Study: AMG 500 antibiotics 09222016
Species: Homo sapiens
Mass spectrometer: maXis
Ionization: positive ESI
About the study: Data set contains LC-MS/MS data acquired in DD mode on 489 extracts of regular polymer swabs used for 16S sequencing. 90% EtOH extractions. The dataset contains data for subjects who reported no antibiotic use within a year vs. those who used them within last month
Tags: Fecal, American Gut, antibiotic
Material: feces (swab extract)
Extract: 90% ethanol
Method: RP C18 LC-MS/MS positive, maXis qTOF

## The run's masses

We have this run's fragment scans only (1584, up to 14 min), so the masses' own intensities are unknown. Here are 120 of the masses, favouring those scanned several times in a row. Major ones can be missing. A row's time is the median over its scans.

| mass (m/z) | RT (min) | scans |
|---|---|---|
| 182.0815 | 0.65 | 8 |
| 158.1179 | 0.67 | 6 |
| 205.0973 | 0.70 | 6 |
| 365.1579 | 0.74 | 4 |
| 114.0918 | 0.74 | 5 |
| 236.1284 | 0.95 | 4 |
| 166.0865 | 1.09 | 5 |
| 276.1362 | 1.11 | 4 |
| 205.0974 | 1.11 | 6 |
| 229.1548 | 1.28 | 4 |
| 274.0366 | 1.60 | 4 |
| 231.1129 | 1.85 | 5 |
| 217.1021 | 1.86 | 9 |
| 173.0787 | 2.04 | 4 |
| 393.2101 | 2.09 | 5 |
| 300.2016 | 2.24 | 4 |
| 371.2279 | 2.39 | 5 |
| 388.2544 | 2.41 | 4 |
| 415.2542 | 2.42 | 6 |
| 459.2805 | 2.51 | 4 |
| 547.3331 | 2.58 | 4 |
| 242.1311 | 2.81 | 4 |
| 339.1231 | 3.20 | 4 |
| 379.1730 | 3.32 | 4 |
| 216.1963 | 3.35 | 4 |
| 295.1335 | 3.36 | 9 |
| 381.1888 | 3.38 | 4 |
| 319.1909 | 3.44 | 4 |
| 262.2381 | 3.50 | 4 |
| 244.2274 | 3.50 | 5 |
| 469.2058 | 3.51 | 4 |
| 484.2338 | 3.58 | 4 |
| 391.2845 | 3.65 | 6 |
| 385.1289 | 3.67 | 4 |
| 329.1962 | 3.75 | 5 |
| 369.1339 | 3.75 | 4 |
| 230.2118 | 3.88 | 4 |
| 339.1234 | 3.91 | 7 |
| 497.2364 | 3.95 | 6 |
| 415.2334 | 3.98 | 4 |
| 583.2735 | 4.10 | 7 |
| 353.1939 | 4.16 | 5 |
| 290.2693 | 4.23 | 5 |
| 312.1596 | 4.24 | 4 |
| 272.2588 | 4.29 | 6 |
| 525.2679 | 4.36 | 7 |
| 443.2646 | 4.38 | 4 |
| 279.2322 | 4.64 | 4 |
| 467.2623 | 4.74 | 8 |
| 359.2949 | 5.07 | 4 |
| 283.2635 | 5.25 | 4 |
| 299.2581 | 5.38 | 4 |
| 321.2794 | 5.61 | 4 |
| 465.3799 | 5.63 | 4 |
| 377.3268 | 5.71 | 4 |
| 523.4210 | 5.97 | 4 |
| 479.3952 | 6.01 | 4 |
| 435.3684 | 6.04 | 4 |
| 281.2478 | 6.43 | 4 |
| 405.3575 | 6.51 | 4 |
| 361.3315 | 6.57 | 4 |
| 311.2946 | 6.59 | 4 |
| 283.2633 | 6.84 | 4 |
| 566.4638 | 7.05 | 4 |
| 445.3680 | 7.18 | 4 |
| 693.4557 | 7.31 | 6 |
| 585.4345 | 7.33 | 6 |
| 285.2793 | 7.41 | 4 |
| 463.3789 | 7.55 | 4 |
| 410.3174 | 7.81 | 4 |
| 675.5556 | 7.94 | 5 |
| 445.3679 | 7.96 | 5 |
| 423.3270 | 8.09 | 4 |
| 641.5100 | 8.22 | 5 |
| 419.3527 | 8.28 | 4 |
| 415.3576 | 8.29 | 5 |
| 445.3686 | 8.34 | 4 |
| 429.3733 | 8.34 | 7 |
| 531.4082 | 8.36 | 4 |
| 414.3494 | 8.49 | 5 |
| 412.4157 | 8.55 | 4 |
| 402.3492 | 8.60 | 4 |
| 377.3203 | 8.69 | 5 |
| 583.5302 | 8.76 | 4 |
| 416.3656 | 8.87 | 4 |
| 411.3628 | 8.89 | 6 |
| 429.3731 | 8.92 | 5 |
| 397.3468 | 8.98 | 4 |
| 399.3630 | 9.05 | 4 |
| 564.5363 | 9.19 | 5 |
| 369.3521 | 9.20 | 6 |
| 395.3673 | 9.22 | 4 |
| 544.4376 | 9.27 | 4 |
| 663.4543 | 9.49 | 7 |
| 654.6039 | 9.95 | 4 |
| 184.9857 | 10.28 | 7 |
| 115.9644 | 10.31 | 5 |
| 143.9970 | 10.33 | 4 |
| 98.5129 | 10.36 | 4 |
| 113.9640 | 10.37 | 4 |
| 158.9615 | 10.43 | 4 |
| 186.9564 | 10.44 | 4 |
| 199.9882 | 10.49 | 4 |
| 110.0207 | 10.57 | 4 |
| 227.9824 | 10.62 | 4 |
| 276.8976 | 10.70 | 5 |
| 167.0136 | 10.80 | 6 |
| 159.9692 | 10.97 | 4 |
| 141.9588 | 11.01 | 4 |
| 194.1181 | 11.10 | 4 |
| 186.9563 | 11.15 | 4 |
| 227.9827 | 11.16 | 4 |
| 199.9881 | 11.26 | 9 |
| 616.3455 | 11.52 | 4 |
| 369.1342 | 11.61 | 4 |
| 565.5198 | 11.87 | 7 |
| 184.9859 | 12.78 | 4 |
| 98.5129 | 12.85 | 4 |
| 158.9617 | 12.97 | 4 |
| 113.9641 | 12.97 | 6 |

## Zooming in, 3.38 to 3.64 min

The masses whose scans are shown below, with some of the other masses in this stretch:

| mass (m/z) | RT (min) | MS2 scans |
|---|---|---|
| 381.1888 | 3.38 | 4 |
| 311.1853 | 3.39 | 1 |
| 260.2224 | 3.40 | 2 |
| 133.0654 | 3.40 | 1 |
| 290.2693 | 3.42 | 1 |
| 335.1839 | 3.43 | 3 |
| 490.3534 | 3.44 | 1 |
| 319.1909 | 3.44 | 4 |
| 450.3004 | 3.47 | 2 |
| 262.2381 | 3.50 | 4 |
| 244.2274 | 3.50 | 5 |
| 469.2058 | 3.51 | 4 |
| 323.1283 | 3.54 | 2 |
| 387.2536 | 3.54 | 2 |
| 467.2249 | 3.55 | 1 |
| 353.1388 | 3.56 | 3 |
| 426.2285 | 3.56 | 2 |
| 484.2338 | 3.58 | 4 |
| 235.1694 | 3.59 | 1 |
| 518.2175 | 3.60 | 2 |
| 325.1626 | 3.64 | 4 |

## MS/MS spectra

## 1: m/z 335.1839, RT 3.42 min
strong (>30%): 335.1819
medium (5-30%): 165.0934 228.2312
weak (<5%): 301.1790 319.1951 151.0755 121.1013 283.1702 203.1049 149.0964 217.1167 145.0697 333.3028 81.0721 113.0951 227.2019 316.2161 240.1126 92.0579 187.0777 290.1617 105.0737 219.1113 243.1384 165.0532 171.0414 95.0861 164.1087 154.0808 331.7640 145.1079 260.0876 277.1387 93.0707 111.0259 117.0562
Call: Ion formula probably C17H28NaO5+. This spectrum alone may not be enough to confirm it.

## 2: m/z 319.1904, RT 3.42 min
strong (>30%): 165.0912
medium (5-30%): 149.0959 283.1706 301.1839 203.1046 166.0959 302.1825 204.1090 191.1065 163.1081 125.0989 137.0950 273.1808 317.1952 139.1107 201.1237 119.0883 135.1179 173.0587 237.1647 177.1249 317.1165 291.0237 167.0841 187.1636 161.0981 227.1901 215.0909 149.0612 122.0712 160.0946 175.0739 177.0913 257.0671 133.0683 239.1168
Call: Ion C19H27O4+, likely [M+H]+ of C19H26O4; structure open.
Peak formulas, by exact mass: 283.1706 C19H23O2+ (2 H2O lost); 237.1647 C18H21+; 191.1065 C12H15O2+; 177.0913 C11H13O2+; 165.0912 C10H13O2+; 149.0959 C10H13O+; 135.1179 C10H15+

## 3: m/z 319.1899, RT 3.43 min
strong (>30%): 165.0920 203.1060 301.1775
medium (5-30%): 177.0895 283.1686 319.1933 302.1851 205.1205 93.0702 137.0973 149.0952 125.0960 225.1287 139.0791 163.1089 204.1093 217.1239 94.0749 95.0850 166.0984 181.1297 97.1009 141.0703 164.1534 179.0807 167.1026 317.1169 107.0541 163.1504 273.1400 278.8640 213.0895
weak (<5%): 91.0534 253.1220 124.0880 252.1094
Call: Ion formula probably C19H27O4+.

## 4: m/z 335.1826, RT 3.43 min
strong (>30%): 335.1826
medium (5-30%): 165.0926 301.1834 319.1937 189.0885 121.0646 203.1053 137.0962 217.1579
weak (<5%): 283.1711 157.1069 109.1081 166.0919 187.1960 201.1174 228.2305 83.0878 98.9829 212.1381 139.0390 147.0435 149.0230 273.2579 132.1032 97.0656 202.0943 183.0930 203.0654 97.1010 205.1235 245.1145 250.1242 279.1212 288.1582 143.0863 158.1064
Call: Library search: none. Formula: undetermined. Neutral losses: C4H8 to 279.1212, C8H13NO5 to 132.1032. Small ions: 143.0863 C11H11+, 139.0390 C7H7O3+, 137.0962 C9H13O+, 121.0646 C8H9O+, 97.1010 C7H13+.

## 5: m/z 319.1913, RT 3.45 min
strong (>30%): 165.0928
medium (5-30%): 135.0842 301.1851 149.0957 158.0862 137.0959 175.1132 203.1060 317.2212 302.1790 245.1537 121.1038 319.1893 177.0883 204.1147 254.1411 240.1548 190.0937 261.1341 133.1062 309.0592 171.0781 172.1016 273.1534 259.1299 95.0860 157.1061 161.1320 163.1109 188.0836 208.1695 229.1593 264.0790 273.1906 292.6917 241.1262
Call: Ion formula probably C19H27O4+. Much of the strong signal is not assigned to this ion.

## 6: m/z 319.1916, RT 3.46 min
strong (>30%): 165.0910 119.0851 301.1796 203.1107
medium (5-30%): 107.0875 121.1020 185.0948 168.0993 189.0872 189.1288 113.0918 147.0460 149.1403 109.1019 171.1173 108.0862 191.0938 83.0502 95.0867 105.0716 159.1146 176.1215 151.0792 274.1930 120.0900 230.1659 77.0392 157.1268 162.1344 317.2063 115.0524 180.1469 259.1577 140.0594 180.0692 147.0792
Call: Ion formula probably C19H27O4+. This scan alone may not settle the call. Much of the strong signal is not assigned to this ion.

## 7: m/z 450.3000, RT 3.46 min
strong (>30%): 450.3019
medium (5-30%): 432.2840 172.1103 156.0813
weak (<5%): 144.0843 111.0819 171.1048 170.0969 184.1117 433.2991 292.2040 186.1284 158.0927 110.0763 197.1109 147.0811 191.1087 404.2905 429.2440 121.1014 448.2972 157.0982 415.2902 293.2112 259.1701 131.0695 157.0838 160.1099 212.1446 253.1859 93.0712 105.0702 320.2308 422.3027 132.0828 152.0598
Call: Ion formula probably C29H40NO3+.

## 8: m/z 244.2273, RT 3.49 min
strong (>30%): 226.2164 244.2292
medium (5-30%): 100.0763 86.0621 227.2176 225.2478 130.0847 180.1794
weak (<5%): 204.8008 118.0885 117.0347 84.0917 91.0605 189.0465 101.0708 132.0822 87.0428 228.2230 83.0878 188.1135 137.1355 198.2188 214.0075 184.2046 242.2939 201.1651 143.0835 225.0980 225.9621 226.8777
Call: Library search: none. Tentative formulas, best first: C14H30NO2+ 0.74. Top candidate: [M+H]+ of C14H29NO2. If C14H30NO2+: assigned ions: 226.2164 C14H28NO+, 100.0763 C5H10NO+. Neutral losses: H2O to 226.2164.

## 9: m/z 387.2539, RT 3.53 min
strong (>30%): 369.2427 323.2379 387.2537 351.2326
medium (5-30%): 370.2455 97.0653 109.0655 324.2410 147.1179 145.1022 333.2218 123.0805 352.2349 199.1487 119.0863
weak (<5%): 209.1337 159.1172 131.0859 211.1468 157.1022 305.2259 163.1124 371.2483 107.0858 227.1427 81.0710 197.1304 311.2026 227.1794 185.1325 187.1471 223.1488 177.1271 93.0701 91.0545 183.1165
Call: Ion formula C24H35O4+; adduct and structure open. Likely class: Steroids and steroid derivatives.
Peak formulas, by exact mass: 387.2537 C24H35O4+ (precursor); 369.2427 C24H33O3+ (H2O lost); 351.2326 C24H31O2+ (2 H2O lost); 333.2218 C24H29O+ (3 H2O lost); 323.2379 C23H31O+ (CH2O2 + H2O lost); 209.1337 C16H17+; 199.1487 C15H19+; 159.1172 C12H15+; 147.1179 C11H15+; 145.1022 C11H13+; 131.0859 C10H11+; 123.0805 C8H11O+; 119.0863 C9H11+; 109.0655 C7H9O+; 97.0653 C6H9O+

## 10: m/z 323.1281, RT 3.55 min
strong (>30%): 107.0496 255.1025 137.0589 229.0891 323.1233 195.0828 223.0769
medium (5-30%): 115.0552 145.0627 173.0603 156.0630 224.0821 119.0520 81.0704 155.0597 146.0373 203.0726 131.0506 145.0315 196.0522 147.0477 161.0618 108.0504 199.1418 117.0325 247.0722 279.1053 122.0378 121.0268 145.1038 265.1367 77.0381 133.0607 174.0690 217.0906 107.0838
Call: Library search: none. Formula: undetermined. Small ions: 107.0496 C7H7O+, 81.0704 C6H9+.

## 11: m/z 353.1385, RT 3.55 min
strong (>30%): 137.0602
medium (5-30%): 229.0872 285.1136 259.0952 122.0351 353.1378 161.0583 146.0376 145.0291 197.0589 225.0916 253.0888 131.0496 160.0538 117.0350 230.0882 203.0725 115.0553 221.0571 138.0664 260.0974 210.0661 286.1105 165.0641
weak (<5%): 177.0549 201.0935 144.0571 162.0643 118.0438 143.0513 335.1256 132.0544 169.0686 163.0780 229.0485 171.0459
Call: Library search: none. Tentative formulas, best first: C14H21N6O3S+ 0.23. Small ions: 137.0602 C8H9O2+, 122.0351 C5H4N3O+.

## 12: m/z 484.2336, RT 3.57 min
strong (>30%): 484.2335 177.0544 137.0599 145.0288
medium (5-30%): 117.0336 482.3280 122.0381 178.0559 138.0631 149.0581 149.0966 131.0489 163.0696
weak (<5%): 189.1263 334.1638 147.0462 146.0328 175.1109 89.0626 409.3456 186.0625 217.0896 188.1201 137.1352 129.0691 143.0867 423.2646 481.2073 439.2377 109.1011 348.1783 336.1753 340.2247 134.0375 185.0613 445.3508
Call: Ion formula C27H34NO7+; adduct and structure open.
Peak formulas, by exact mass: 484.2335 C27H34NO7+ (precursor); 177.0544 C10H9O3+; 149.0966 C10H13O+; 145.0288 C9H5O2+; 143.0867 C11H11+; 137.0599 C8H9O2+; 131.0489 C9H7O+; 117.0336 C8H5O+

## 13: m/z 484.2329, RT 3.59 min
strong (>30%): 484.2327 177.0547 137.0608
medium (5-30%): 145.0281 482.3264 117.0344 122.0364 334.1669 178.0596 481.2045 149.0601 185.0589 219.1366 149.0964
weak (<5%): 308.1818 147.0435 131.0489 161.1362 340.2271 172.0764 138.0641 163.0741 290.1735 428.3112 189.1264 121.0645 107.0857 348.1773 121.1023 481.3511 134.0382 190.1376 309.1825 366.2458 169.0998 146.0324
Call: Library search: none. Formula: undetermined. Small ions: 149.0964 C10H13O+, 131.0489 C9H7O+, 107.0857 C8H11+.

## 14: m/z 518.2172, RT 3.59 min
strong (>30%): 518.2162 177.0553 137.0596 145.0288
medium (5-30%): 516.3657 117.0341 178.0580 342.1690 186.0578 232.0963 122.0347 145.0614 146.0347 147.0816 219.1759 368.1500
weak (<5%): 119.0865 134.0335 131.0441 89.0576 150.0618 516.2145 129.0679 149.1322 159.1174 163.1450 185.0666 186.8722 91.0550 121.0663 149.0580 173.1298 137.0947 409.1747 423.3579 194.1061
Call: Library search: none. Formula: undetermined. Small ions: 159.1174 C12H15+, 145.0614 C5H9N2O3+, 122.0347 C5H4N3O+.

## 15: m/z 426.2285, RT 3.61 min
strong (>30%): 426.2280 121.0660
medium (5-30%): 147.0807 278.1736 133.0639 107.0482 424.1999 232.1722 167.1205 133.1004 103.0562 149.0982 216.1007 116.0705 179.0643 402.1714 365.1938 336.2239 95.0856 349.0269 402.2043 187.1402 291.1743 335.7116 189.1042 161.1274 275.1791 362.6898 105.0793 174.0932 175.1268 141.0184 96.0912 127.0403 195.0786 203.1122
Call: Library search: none. Formula: undetermined. Small ions: 141.0184 C6H5O4+, 116.0705 C5H10NO2+, 95.0856 C7H11+.

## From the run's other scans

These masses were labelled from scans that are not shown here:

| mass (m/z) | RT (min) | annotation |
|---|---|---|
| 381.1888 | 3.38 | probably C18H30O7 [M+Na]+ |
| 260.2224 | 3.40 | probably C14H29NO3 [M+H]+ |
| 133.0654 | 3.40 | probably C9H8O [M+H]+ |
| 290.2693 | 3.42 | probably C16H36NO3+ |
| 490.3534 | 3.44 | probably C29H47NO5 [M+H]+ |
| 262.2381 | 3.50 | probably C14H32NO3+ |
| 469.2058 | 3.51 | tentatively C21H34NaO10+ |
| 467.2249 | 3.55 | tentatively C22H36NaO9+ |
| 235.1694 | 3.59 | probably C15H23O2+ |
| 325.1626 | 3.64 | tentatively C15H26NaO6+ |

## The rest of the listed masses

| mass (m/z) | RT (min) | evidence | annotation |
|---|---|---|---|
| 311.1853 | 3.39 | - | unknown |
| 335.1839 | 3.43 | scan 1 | tentatively C17H28NaO5+ |
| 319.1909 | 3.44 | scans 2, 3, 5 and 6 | probably C19H26O4 [M+H]+ |
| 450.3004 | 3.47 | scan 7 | tentatively C29H40NO3+ |
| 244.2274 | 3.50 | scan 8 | unknown |
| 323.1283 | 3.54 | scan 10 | unknown |
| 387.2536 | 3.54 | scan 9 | C24H35O4+ |
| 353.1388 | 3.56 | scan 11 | unknown |
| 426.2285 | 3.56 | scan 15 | unknown |
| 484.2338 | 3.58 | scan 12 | C27H34NO7+ |
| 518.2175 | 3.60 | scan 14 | unknown |